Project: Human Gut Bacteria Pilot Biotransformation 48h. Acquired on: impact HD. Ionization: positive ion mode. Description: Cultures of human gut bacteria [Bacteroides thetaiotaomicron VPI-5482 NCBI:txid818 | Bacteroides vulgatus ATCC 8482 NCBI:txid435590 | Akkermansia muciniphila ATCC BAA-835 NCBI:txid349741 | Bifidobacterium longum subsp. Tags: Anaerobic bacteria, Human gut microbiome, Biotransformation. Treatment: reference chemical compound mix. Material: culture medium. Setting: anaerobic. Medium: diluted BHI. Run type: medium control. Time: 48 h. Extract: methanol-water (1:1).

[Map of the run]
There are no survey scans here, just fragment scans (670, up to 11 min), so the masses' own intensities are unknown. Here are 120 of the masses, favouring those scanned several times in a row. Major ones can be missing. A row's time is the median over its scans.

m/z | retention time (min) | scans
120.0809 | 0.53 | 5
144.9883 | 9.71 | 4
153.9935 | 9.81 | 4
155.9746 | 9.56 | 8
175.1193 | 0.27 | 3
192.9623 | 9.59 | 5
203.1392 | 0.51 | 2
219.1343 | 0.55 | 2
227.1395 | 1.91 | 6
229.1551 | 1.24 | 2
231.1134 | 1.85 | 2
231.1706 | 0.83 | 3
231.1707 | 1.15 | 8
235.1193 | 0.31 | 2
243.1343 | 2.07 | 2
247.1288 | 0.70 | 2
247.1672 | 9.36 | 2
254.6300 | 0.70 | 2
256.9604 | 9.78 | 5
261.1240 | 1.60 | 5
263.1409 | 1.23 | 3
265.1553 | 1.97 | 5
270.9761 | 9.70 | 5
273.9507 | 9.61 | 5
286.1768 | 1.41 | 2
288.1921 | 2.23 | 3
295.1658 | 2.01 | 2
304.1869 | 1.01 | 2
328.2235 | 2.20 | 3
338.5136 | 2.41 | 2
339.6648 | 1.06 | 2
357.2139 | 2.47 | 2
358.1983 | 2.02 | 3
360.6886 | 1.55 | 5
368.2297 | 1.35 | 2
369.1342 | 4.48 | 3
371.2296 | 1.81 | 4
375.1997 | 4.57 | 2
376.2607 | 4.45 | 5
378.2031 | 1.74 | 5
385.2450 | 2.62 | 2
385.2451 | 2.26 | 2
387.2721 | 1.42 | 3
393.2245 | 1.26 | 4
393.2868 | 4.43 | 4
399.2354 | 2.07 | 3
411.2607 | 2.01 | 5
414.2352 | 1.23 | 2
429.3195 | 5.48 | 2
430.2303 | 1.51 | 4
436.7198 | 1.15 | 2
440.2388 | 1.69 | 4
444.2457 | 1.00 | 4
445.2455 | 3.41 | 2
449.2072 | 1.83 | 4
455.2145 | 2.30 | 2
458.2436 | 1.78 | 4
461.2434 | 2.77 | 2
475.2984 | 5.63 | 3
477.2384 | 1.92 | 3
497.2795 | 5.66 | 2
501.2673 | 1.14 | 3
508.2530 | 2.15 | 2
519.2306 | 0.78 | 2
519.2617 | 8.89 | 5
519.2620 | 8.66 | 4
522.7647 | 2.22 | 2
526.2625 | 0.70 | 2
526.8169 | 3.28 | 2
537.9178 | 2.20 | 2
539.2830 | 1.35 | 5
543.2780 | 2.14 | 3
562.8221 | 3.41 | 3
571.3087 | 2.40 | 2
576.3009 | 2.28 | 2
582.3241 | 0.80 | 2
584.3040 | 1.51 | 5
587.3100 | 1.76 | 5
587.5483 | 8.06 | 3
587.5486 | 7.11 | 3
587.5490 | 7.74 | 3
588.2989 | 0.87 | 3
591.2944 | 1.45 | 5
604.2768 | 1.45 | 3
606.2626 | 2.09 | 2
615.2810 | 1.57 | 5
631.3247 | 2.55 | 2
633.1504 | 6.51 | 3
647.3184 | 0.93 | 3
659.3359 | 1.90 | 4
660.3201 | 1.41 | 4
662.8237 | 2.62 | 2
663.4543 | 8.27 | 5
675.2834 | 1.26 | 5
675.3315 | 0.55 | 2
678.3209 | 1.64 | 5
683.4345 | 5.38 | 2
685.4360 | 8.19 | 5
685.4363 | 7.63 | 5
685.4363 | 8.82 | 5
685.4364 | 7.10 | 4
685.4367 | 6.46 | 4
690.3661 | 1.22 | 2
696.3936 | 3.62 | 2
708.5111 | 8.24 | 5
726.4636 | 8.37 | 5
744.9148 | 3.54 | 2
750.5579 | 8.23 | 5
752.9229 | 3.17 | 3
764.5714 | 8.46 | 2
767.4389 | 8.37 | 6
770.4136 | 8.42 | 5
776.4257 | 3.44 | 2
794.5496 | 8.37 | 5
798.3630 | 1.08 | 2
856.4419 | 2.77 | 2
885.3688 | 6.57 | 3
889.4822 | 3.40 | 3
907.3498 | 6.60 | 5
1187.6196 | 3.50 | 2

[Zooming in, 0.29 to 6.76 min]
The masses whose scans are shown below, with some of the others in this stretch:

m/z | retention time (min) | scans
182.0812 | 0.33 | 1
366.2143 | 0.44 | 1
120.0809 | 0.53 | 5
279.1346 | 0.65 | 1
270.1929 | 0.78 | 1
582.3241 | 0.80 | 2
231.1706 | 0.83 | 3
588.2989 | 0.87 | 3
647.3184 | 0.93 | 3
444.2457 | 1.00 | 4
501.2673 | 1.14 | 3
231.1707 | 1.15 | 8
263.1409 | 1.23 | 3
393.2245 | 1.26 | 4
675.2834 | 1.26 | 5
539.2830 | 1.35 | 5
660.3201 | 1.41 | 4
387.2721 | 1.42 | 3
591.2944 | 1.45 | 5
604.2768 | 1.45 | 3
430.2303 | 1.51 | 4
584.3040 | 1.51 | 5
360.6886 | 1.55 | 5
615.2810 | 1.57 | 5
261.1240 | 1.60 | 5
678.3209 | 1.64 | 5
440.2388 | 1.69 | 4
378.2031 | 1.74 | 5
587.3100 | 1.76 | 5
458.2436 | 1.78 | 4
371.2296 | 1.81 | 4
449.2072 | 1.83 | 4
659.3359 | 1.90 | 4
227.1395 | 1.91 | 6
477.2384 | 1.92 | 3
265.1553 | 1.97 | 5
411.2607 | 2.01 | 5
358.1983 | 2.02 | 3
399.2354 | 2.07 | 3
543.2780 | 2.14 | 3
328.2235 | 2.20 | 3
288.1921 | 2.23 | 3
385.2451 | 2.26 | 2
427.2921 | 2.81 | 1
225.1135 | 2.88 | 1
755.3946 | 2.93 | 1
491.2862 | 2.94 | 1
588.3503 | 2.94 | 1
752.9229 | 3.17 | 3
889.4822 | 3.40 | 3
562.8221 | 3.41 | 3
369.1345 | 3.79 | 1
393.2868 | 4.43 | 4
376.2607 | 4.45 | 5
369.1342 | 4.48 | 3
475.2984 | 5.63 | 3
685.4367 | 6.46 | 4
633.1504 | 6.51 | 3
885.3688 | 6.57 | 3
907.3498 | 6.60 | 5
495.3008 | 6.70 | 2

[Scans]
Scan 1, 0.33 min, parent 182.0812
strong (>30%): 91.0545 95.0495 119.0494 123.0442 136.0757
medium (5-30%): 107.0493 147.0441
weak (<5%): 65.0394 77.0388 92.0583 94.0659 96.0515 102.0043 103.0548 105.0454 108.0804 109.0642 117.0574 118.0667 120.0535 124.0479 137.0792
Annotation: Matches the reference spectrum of Tyrosine. Formula C9H11NO3, ion [M+H]+, structure c1cc(O)ccc1CC(N)C(=O)O. The spectrum does not separate it from 3-Hydroxyphenylalanine (NC(Cc1cccc(O)c1)C(=O)O). Class: Carboxylic acids and derivatives.
Annotated peaks: 147.0441 C9H7O2+ (loss of H2O + NH3); 136.0757 C8H10NO+ (loss of CH2O2); 123.0442 C7H7O2+ (loss of C2H5NO); 119.0494 C8H7O+ (loss of CH5NO2); 109.0642 C7H9O+ (loss of C2H3NO2); 107.0493 C7H7O+ (loss of C2H5NO2); 103.0548 C8H7+ (loss of CH5NO3); 95.0495 C6H7O+ (loss of C3H5NO2); 91.0545 C7H7+ (loss of C2H5NO3); 77.0388 C6H5+ (loss of C3H7NO3); 65.0394 C5H5+ (loss of C4H7NO3)

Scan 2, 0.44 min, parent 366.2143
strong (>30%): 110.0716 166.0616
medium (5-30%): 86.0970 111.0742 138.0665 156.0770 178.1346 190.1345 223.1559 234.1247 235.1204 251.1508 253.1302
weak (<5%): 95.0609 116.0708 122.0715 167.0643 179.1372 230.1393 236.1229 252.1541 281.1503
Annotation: Ion C17H28N5O4+, likely [M+H]+ of C17H27N5O4; structure open. Estimated probability 0.99.
Candidates for C17H27N5O4 [M+H]+, with the chance of each: CC(C)CC(N)C(=O)NC(Cc1cnc[nH]1)C(=O)N1CCCC1C(=O)O, p=0.47; CCC(C)C(N)C(=O)NC(Cc1cnc[nH]1)C(=O)N1CCCC1C(=O)O, p=0.11; other, p=0.42
Annotated peaks: 253.1302 C11H17N4O3+ (loss of C6H11NO); 251.1508 C12H19N4O2+ (loss of C5H9NO2); 235.1204 C11H15N4O2+ (loss of C6H13NO2); 234.1247 C12H16N3O2+ (loss of C5H12N2O2); 223.1559 C11H19N4O+ (loss of C6H9NO3); 190.1345 C11H16N3+ (loss of C6H12N2O4); 178.1346 C10H16N3+ (loss of C7H12N2O4); 166.0616 C7H8N3O2+; 156.0770 C6H10N3O2+; 138.0665 C6H8N3O+; 116.0708 C5H10NO2+; 110.0716 C5H8N3+; 86.0970 C5H12N+

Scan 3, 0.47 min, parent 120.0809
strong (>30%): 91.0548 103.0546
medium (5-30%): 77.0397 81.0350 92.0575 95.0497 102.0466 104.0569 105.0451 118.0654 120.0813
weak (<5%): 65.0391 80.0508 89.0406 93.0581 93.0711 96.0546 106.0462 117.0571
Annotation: Composition C8H10N+; not identified further. May be an in-source fragment. Estimated probability 1.00.
Annotated peaks: 120.0813 precursor; 103.0546 C8H7+ (loss of NH3); 102.0466 C8H6+•; 91.0548 C7H7+ (loss of CH3N); 77.0397 C6H5+ (loss of C2H5N)

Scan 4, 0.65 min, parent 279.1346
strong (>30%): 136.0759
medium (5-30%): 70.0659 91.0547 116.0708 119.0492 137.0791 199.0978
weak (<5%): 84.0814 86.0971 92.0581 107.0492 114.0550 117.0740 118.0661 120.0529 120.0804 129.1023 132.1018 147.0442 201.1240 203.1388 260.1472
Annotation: Formula C14H18N2O4, ion [M+H]+. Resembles tyrosyl-proline (NC(Cc1ccc(O)cc1)C(=O)N1CCCC1C(=O)O) but not peak for peak; possibly an isomer. (Organic acids and derivatives > Carboxylic acids and derivatives).
Annotated peaks: 147.0442 C9H7O2+ (loss of C5H12N2O2); 136.0759 C8H10NO+ (loss of C6H9NO3); 119.0492 C8H7O+ (loss of C6H12N2O3); 118.0661 C8H8N+ (loss of C6H11NO4); 116.0708 C5H10NO2+ (loss of C9H9NO2); 114.0550 C5H8NO2+ (loss of C9H11NO2); 91.0547 C7H7+ (loss of C7H12N2O4); 70.0659 C4H8N+

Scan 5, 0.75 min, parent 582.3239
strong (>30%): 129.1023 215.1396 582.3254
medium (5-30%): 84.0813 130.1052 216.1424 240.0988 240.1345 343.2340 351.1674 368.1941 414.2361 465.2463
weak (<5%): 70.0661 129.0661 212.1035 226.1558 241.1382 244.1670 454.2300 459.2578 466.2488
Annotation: Ion C26H44N7O8+, likely [M+H]+ of C26H43N7O8; structure open. Estimated probability 0.97. Class: Polypeptides.
Annotated peaks: 582.3254 precursor; 465.2463 C21H33N6O6+ (loss of C5H11NO2); 454.2300 C20H32N5O7+ (loss of C6H12N2O); 414.2361 C18H32N5O6+ (loss of C8H12N2O2); 368.1941 C16H26N5O5+; 351.1674 C16H23N4O5+; 343.2340 C16H31N4O4+; 244.1670 C11H22N3O3+; 240.1345 C11H18N3O3+; 215.1396 C10H19N2O3+; 129.0661 C5H9N2O2+; 84.0813 C5H10N+

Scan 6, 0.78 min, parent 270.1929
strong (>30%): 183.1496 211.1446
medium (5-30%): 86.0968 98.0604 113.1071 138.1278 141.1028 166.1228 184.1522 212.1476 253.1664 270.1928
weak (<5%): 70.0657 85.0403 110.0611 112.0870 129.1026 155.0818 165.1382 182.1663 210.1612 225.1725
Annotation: Ion C12H24N5O2+, likely [M+H]+ of C12H23N5O2; structure open. Estimated probability 0.98. Class: Carboxylic acids and derivatives.
Candidates for C12H23N5O2 [M+H]+, with the chance of each: cyclo(L-Leu-Arg), CC(C)CC1NC(=O)C(CCCNC(=N)N)NC1=O, p=0.44; CCC(C)C1NC(=O)C(CCCNC(=N)N)NC1=O (in silico), p=0.07; other, p=0.49
Annotated peaks: 270.1928 precursor; 253.1664 C12H21N4O2+ (loss of NH3); 211.1446 C11H19N2O2+ (loss of CH5N3); 183.1496 C10H19N2O+ (loss of C2H5N3O); 166.1228 C10H16NO+ (loss of C2H8N4O); 141.1028 C7H13N2O+ (loss of C5H11N3O); 138.1278 C9H16N+ (loss of C3H8N4O2); 113.1071 C6H13N2+ (loss of C6H11N3O2); 98.0604 C5H8NO+ (loss of C7H16N4O); 86.0968 C5H12N+ (loss of C7H12N4O2)

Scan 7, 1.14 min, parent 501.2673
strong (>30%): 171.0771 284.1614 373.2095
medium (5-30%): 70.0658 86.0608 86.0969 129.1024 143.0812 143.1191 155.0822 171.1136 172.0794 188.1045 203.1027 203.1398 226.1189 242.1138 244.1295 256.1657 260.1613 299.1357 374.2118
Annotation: Ion C21H37N6O8+, likely [M+H]+ of C21H36N6O8; structure open. Estimated probability 0.92. Class: Carboxylic acids and derivatives.
Candidates for C21H36N6O8 [M+H]+, with the chance of each: CCC(C)C(NC(=O)CNC(=O)C1CC(O)CN1C(=O)C(C)NC(=O)CN)C(=O)NC(C)C(=O)O (in silico), p=0.11; other, p=0.89
Annotated peaks: 373.2095 C16H29N4O6+ (loss of C5H8N2O2); 299.1357 C12H19N4O5+; 284.1614 C13H22N3O4+; 260.1613 C11H22N3O4+; 256.1657 C12H22N3O3+; 244.1295 C10H18N3O4+; 242.1138 C10H16N3O4+; 226.1189 C10H16N3O3+; 203.1398 C9H19N2O3+; 203.1027 C8H15N2O4+; 171.1136 C8H15N2O2+; 171.0771 C7H11N2O3+; 155.0822 C7H11N2O2+; 143.1191 C7H15N2O+; 143.0812 C6H11N2O2+; 86.0969 C5H12N+; 86.0608 C4H8NO+; 70.0658 C4H8N+

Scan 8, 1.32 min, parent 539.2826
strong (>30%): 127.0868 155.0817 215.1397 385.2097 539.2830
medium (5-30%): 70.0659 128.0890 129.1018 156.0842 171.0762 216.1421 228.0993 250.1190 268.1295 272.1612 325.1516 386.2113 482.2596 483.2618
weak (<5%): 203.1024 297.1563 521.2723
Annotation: Ion C24H39N6O8+, likely [M+H]+ of C24H38N6O8; structure open. Estimated probability 0.98. Class: Polypeptides.
Candidates for C24H38N6O8 [M+H]+, with the chance of each: CC(C)C(NC(=O)C1CCCN1C(=O)CNC(=O)C1CC(O)CN1C(=O)C1CCCN1C(=O)CN)C(=O)O (in silico), p=0.21; other, p=0.79
Annotated peaks: 539.2830 precursor; 521.2723 C24H37N6O7+ (loss of H2O); 482.2596 C22H36N5O7+ (loss of C2H3NO); 385.2097 C17H29N4O6+ (loss of C7H10N2O2); 325.1516 C14H21N4O5+; 272.1612 C12H22N3O4+; 268.1295 C12H18N3O4+; 250.1190 C12H16N3O3+; 215.1397 C10H19N2O3+; 203.1024 C8H15N2O4+; 171.0762 C7H11N2O3+; 155.0817 C7H11N2O2+; 127.0868 C6H11N2O+; 70.0659 C4H8N+

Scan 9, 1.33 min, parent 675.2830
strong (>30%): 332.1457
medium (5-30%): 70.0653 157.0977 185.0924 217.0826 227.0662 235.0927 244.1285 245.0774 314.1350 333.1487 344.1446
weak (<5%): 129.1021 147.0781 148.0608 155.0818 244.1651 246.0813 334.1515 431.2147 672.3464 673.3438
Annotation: Ion C27H43N6O14+, likely [M+H]+ of C27H42N6O14; structure open. Estimated probability 0.96. Class: Polypeptides.
Annotated peaks: 314.1350 C13H20N3O6+; 245.0774 C9H13N2O6+; 235.0927 C8H15N2O6+; 227.0662 C9H11N2O5+; 217.0826 C8H13N2O5+; 185.0924 C8H13N2O3+; 157.0977 C7H13N2O2+; 148.0608 C5H10NO4+; 70.0653 C4H8N+

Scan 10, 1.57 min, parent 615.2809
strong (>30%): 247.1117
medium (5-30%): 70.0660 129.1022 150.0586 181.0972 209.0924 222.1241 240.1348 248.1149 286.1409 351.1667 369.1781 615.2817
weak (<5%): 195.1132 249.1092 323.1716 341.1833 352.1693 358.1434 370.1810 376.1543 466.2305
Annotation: Ion C26H43N6O9S+, likely [M+H]+ of C26H42N6O9S; structure open. Estimated probability 0.94. Class: Polypeptides.
Candidates for C26H42N6O9S [M+H]+, with the chance of each: CSCCC(NC(=O)C1CCCN1C(=O)C(CCC(=O)O)NC(=O)C(CCCCN)NC(=O)C1CCC(=O)N1)C(=O)O (in silico), p=0.21; other, p=0.79
Annotated peaks: 615.2817 precursor; 466.2305 C21H32N5O7+ (loss of C5H11NO2S); 369.1781 C16H25N4O6+; 286.1409 C12H20N3O5+; 240.1348 C11H18N3O3+; 222.1241 C11H16N3O2+; 209.0924 C10H13N2O3+; 181.0972 C9H13N2O2+; 150.0586 C5H12NO2S+; 70.0660 C4H8N+

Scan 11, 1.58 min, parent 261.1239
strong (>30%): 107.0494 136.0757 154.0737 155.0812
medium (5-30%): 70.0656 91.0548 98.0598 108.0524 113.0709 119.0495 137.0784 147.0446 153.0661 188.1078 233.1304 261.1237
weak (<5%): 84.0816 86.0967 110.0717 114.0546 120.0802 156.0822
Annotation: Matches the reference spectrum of cyclo(tyrosyl-prolyl). Formula C14H16N2O3, ion [M+H]+, structure O=C1C(Cc2ccc(O)cc2)N=C(O)C2CCCN12. Class: Organic acids and derivatives > Carboxylic acids and derivatives.
Annotated peaks: 261.1237 precursor; 188.1078 C12H14NO+ (loss of C2H3NO2); 155.0812 C7H11N2O2+ from *C1N=C(O)C2CCCN2C1=O; 154.0737 C7H10N2O2+•; 153.0661 C7H9N2O2+ from *C1N=C(O)C2CCCN2C1=O; 147.0446 C9H7O2+ (loss of C5H10N2O); 136.0757 C8H10NO+ tyrosine immonium; 119.0495 C8H7O+ (loss of C6H10N2O2); 114.0546 C5H8NO2+ (loss of C9H9NO); 113.0709 C5H9N2O+ (loss of C9H8O2); 107.0494 C7H7O+ hydroxybenzyl; 98.0598 C5H8NO+ (loss of C9H9NO2); 91.0548 C7H7+ benzyl/tropylium; 70.0656 C4H8N+ pyrrolinium (proline/pyrrolidine immonium)

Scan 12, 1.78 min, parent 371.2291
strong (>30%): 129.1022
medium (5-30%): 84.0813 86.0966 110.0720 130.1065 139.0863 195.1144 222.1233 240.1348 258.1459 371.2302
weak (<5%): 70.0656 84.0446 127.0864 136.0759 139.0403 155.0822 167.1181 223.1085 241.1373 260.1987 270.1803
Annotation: Composition C17H31N4O5+; not identified further. Estimated probability 1.00.
Candidates, with the chance of each: Glu-Lys-Leu, CC(C)CC(NC(=O)C(CCCCN)NC(=O)C(N)CCC(=O)O)C(=O)O as [M+H-H2O]+, p=0.06; CC(C)CC(NC(=O)C(CCCCN)NC(=O)C1CCC(=O)N1)C(=O)O as [M+H]+ (in silico), p=0.04; Glu-Lys-Ile, CCC(C)C(NC(=O)C(CCCCN)NC(=O)C(N)CCC(=O)O)C(=O)O as [M+H-H2O]+, p=0.04; other, p=0.86
Annotated peaks: 371.2302 precursor; 258.1459 C11H20N3O4+ (loss of C6H11NO); 240.1348 C11H18N3O3+ (loss of C6H13NO2); 222.1233 C11H16N3O2+ (loss of C6H15NO3); 155.0822 C7H11N2O2+; 139.0863 C7H11N2O+; 110.0720 C5H8N3+; 86.0966 C5H12N+; 84.0813 C5H10N+; 84.0446 C4H6NO+; 70.0656 C4H8N+

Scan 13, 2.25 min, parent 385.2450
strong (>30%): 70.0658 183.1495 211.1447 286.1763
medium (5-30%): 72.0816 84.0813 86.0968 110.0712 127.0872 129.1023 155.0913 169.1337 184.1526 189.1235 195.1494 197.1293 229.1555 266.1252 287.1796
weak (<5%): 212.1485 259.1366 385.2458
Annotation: Ion C18H33N4O5+, likely [M+H]+ of C18H32N4O5; structure open. Estimated probability 0.91. Class: Polypeptides.
Annotated peaks: 385.2458 precursor; 286.1763 C13H24N3O4+ (loss of C5H9NO); 229.1555 C11H21N2O3+ (loss of C7H12N2O2); 211.1447 C11H19N2O2+ (loss of C7H14N2O3); 197.1293 C10H17N2O2+ (loss of C8H16N2O3); 195.1494 C11H19N2O+ (loss of C7H14N2O4); 189.1235 C8H17N2O3+ (loss of C10H16N2O2); 183.1495 C10H19N2O+; 169.1337 C9H17N2O+; 127.0872 C6H11N2O+; 110.0712 C5H8N3+; 86.0968 C5H12N+; 84.0813 C5H10N+; 72.0816 C4H10N+; 70.0658 C4H8N+

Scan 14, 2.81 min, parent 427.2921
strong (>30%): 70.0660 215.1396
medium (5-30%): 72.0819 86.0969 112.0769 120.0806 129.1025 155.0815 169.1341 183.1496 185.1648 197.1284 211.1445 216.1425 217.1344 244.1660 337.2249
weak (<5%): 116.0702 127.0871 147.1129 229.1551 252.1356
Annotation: Ion C21H39N4O5+, likely [M+H]+ of C21H38N4O5; structure open. Estimated probability 0.71.
Annotated peaks: 337.2249 C17H29N4O3+ (loss of C4H10O2); 252.1356 C12H18N3O3+ (loss of C9H21NO2); 244.1660 C11H22N3O3+ (loss of C10H17NO2); 229.1551 C11H21N2O3+ (loss of C10H18N2O2); 217.1344 C13H17N2O+; 215.1396 C10H19N2O3+; 211.1445 C11H19N2O2+; 197.1284 C10H17N2O2+; 185.1648 C10H21N2O+; 183.1496 C10H19N2O+; 169.1341 C9H17N2O+; 155.0815 C7H11N2O2+; 120.0806 C8H10N+; 116.0702 C5H10NO2+; 86.0969 C5H12N+; 72.0819 C4H10N+; 70.0660 C4H8N+

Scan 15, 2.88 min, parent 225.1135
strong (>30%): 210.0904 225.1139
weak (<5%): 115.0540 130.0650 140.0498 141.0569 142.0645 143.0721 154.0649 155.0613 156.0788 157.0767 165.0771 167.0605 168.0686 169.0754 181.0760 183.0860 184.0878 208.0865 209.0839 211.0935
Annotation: Neutral formula C13H12N4 ([M+H]+); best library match PHIP, SMILES Cn1c(N)nc2ncc(-c3ccccc3)cc21. Class: Imidazopyridines.
Annotated peaks: 225.1139 precursor; 210.0904 C12H10N4+•; 208.0865 C13H10N3+ (loss of NH3); 184.0878 C11H10N3+ (loss of C2H3N); 181.0760 C12H9N2+ (loss of CH4N2); 167.0605 C11H7N2+ (loss of C2H6N2); 157.0767 C10H9N2+ (loss of C3H4N2); 154.0649 C11H8N+ (loss of C2H5N3); 142.0645 C10H8N+ (loss of C3H5N3); 140.0498 C10H6N+ (loss of C3H7N3); 130.0650 C9H8N+ (loss of C4H5N3)

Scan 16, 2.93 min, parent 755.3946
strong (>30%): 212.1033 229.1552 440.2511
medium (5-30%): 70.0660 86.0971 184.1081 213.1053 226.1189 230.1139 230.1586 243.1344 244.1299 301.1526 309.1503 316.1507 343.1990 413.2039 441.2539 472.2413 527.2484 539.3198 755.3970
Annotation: Ion C33H55N8O12+, likely [M+H]+ of C33H54N8O12; structure open. Estimated probability 0.92.
Annotated peaks: 755.3970 precursor; 309.1503 C20H21O3+; 243.1344 C11H19N2O4+; 230.1139 C9H16N3O4+; 229.1552 C11H21N2O3+; 226.1189 C10H16N3O3+; 212.1033 C9H14N3O3+; 184.1081 C8H14N3O2+; 86.0971 C5H12N+; 70.0660 C4H8N+

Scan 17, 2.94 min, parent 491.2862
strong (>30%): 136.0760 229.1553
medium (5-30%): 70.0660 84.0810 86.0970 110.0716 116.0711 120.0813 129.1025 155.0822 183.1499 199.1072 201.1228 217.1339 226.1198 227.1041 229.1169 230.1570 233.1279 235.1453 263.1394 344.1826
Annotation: Ion C25H39N4O6+, likely [M+H]+ of C25H38N4O6; structure open. Estimated probability 0.85.
Candidates for C25H38N4O6 [M+H]+, with the chance of each: tyrosyl-l-valyl-l-prolyl-l-leucine, CC(C)CC(NC(=O)C1CCCN1C(=O)C(NC(=O)C(N)Cc1ccc(O)cc1)C(C)C)C(=O)O, p=0.18; CCC(C)C(NC(=O)C1CCCN1C(=O)C(NC(=O)C(N)Cc1ccc(O)cc1)C(C)C)C(=O)O (in silico), p=0.03; other, p=0.79
Annotated peaks: 344.1826 C15H26N3O6+ (loss of C10H13N); 263.1394 C14H19N2O3+; 235.1453 C13H19N2O2+; 233.1279 C13H17N2O2+; 229.1553 C11H21N2O3+; 227.1041 C10H15N2O4+; 226.1198 C10H16N3O3+; 217.1339 C13H17N2O+; 201.1228 C9H17N2O3+; 199.1072 C9H15N2O3+; 183.1499 C10H19N2O+; 155.0822 C7H11N2O2+; 136.0760 C8H10NO+; 120.0813 C8H10N+; 116.0711 C5H10NO2+; 110.0716 C5H8N3+; 86.0970 C5H12N+; 84.0810 C5H10N+; 70.0660 C4H8N+

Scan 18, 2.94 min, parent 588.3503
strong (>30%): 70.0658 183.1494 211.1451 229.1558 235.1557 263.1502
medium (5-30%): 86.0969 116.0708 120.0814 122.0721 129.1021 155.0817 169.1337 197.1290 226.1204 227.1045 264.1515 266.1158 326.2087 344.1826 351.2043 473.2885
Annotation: Ion formula probably C29H46N7O6+. Estimated probability 0.72.
Annotated peaks: 351.2043 C17H27N4O4+; 266.1158 C13H12N7+; 235.1557 C12H19N4O+; 229.1558 C11H21N2O3+; 227.1045 C11H11N6+; 226.1204 C12H18O4+•; 211.1451 C11H19N2O2+; 197.1290 C10H17N2O2+; 183.1494 C10H19N2O+; 169.1337 C9H17N2O+; 155.0817 C7H11N2O2+; 122.0721 C6H8N3+; 120.0814 C8H10N+; 116.0708 C5H10NO2+; 86.0969 C5H12N+; 70.0658 C4H8N+

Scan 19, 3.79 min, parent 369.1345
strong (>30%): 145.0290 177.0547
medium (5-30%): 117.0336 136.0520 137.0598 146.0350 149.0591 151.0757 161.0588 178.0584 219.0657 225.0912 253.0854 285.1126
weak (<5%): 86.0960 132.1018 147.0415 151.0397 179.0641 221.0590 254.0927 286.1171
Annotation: Neutral formula C21H20O6 ([M+H]+); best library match curcumin, SMILES COc1cc(C=CC(=O)CC(=O)C=Cc2ccc(O)c(OC)c2)ccc1O. Could also be COc1cc(C=CC(=O)C=C(O)C=Cc2ccc(O)c(OC)c2)ccc1O. Belongs to Diarylheptanoids.
Annotated peaks: 285.1126 C17H17O4+ (loss of C4H4O2); 253.0854 C16H13O3+ (loss of C5H8O3); 225.0912 C15H13O2+ (loss of C6H8O4); 219.0657 C12H11O4+ (loss of C9H10O2); 177.0547 C10H9O3+ (loss of C11H12O3); 151.0757 C9H11O2+; 151.0397 C8H7O3+; 149.0591 C9H9O2+; 145.0290 C9H5O2+; 137.0598 C8H9O2+; 117.0336 C8H5O+

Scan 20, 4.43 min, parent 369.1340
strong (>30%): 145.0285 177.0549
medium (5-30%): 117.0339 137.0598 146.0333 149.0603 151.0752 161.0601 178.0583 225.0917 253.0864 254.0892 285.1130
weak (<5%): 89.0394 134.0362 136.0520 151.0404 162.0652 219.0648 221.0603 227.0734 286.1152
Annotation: Neutral formula C21H20O6 ([M+H]+); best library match curcumin, SMILES COc1cc(C=CC(=O)CC(=O)C=Cc2ccc(O)c(OC)c2)ccc1O. Alternative with the same formula: COc1cc(C=CC(=O)C=C(O)C=Cc2ccc(O)c(OC)c2)ccc1O. (Phenylpropanoids and polyketides / Diarylheptanoids).
Annotated peaks: 285.1130 C17H17O4+ (loss of C4H4O2); 253.0864 C16H13O3+ (loss of C5H8O3); 225.0917 C15H13O2+ (loss of C6H8O4); 221.0603 C15H9O2+ (loss of C6H12O4); 219.0648 C12H11O4+ (loss of C9H10O2); 177.0549 C10H9O3+ (loss of C11H12O3); 161.0601 C10H9O2+; 151.0752 C9H11O2+; 149.0603 C9H9O2+; 145.0285 C9H5O2+; 137.0598 C8H9O2+; 117.0339 C8H5O+; 89.0394 C7H5+

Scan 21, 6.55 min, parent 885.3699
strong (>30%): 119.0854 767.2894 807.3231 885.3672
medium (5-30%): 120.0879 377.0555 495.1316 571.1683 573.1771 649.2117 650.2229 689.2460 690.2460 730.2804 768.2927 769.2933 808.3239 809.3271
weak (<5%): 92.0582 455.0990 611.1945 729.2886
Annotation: Tentatively CC(C)(c1ccccc1)c1ccc(OP2(=O)OCC3(CO2)COP(=O)(Oc2ccc(C(C)(C)c4ccccc4)cc2C(C)(C)c2ccccc2)OC3)c(C(C)(C)c2ccccc2)c1 (C53H58O8P2, [M+H]+). Estimated probability 0.55.
Candidates for C53H58O8P2 [M+H]+, with the chance of each: CC(C)(c1ccccc1)c1ccc(OP2(=O)OCC3(CO2)COP(=O)(Oc2ccc(C(C)(C)c4ccccc4)cc2C(C)(C)c2ccccc2)OC3)c(C(C)(C)c2ccccc2)c1, p=0.55; other, p=0.45
Annotated peaks: 885.3672 precursor; 807.3231 C47H53O8P2+ (loss of C6H6); 767.2894 C44H49O8P2+ (loss of C9H10); 690.2460 C45H40O3P2+•; 649.2117 C35H39O8P2+; 611.1945 C32H37O8P2+; 573.1771 C36H31O3P2+; 377.0555 C14H19O8P2+; 119.0854 C9H11+

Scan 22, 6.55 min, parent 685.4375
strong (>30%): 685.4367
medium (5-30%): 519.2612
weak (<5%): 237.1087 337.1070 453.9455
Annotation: Ion formula probably C42H63NaO4P+. This ion alone may not settle the call.

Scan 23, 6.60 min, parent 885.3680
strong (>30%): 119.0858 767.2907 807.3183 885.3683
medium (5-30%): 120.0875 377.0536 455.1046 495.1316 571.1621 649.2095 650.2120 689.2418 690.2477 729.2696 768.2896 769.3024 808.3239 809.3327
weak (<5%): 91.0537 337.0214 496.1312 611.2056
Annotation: Tentatively CC(C)(c1ccccc1)c1ccc(OP2(=O)OCC3(CO2)COP(=O)(Oc2ccc(C(C)(C)c4ccccc4)cc2C(C)(C)c2ccccc2)OC3)c(C(C)(C)c2ccccc2)c1 (C53H58O8P2, [M+H]+). Estimated probability 0.55.
Candidates for C53H58O8P2 [M+H]+, with the chance of each: CC(C)(c1ccccc1)c1ccc(OP2(=O)OCC3(CO2)COP(=O)(Oc2ccc(C(C)(C)c4ccccc4)cc2C(C)(C)c2ccccc2)OC3)c(C(C)(C)c2ccccc2)c1, p=0.55; other, p=0.45
Annotated peaks: 885.3683 precursor; 769.3024 C51H47O3P2+; 690.2477 C45H40O3P2+•; 689.2418 C38H43O8P2+ (loss of C15H16); 571.1621 C36H29O3P2+; 119.0858 C9H11+; 91.0537 C7H7+

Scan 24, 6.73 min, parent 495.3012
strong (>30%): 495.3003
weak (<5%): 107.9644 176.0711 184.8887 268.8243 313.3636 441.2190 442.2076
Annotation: Ion formula probably C33H39N2O2+.

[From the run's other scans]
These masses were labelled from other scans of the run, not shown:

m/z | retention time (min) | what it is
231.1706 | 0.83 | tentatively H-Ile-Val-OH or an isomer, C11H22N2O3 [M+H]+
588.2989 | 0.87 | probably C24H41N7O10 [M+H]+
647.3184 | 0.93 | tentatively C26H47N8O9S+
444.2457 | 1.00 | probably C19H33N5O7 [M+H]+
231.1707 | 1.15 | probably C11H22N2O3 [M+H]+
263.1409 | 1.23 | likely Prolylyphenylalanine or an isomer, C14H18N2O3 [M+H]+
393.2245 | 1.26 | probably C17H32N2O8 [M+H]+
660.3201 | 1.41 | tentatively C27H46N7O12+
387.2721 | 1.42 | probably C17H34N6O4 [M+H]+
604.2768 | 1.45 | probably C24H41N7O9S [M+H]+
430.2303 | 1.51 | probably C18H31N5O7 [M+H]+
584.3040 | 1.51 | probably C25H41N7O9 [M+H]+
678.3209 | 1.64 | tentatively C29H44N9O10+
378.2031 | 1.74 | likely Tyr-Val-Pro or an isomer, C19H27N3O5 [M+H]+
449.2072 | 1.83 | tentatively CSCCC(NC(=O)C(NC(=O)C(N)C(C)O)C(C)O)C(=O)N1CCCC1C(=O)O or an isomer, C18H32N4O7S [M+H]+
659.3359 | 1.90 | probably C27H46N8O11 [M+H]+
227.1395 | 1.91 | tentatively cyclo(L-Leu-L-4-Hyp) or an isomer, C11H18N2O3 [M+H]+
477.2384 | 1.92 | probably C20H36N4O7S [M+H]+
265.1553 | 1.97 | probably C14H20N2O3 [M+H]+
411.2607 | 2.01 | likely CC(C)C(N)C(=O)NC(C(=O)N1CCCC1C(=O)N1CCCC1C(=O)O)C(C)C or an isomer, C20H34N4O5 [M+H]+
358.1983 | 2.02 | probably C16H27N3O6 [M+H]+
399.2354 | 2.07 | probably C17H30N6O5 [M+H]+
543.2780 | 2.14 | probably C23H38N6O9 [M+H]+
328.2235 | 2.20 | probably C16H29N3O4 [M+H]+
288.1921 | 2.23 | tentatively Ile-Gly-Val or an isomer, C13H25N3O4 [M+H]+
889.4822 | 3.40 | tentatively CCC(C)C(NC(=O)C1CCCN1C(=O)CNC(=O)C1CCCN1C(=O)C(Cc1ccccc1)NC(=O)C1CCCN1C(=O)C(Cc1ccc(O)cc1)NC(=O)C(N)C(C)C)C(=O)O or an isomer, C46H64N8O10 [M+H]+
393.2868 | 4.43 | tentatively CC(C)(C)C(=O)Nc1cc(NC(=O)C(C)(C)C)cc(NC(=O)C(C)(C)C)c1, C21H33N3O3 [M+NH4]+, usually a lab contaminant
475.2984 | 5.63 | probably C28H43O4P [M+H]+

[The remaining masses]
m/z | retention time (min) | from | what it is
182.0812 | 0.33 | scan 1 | putatively Tyrosine or an isomer, C9H11NO3 [M+H]+
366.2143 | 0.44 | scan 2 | probably C17H27N5O4 [M+H]+
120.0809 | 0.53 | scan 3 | C8H10N+
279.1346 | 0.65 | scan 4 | tentatively tyrosyl-proline or an isomer, C14H18N2O4 [M+H]+
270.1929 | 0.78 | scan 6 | probably C12H23N5O2 [M+H]+
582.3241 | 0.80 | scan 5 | probably C26H43N7O8 [M+H]+
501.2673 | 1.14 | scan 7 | probably C21H36N6O8 [M+H]+
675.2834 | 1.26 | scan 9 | probably C27H42N6O14 [M+H]+
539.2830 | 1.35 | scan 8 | probably C24H38N6O8 [M+H]+
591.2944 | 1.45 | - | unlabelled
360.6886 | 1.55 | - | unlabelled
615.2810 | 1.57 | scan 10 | probably C26H42N6O9S [M+H]+
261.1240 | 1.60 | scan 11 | putatively cyclo(tyrosyl-prolyl), C14H16N2O3 [M+H]+
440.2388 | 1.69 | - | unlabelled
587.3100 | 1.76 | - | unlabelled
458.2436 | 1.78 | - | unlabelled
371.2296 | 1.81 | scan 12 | C17H31N4O5+
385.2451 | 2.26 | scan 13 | probably C18H32N4O5 [M+H]+
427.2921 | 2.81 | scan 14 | probably C21H38N4O5 [M+H]+
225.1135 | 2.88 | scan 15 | putatively PHIP, C13H12N4 [M+H]+
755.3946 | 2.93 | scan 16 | probably C33H54N8O12 [M+H]+
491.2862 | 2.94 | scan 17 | probably C25H38N4O6 [M+H]+
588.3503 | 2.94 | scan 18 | tentatively C29H46N7O6+
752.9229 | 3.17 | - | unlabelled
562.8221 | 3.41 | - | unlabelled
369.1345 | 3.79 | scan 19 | putatively curcumin or an isomer, C21H20O6 [M+H]+
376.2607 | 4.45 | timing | probably [M+H]+ of the molecule that gives 393.2868 (C21H33N3O3), usually a lab contaminant
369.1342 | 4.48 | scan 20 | putatively curcumin or an isomer, C21H20O6 [M+H]+
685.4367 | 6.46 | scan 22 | tentatively C42H63NaO4P+
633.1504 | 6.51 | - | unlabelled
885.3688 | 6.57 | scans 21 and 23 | tentatively CC(C)(c1ccccc1)c1ccc(OP2(=O)OCC3(CO2)COP(=O)(Oc2ccc(C(C)(C)c4ccccc4)cc2C(C)(C)c2ccccc2)OC3)c(C(C)(C)c2ccccc2)c1, C53H58O8P2 [M+H]+, usually a lab contaminant
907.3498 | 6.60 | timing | probably [M+Na]+ of the molecule that gives 885.3688 (C53H58O8P2), usually a lab contaminant
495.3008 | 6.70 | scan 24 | tentatively C33H39N2O2+

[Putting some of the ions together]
- At 4.43 min, 2 masses probably come from one molecule, tentatively CC(C)(C)C(=O)Nc1cc(NC(=O)C(C)(C)C)cc(NC(=O)C(C)(C)C)c1 (C21H33N3O3), usually a lab contaminant: 393.2868 [M+NH4]+ and 376.2607 [M+H]+.
- At 6.57 min, 2 masses probably come from one molecule, tentatively CC(C)(c1ccccc1)c1ccc(OP2(=O)OCC3(CO2)COP(=O)(Oc2ccc(C(C)(C)c4ccccc4)cc2C(C)(C)c2ccccc2)OC3)c(C(C)(C)c2ccccc2)c1 (C53H58O8P2), usually a lab contaminant: 885.3688 [M+H]+ and 907.3498 [M+Na]+.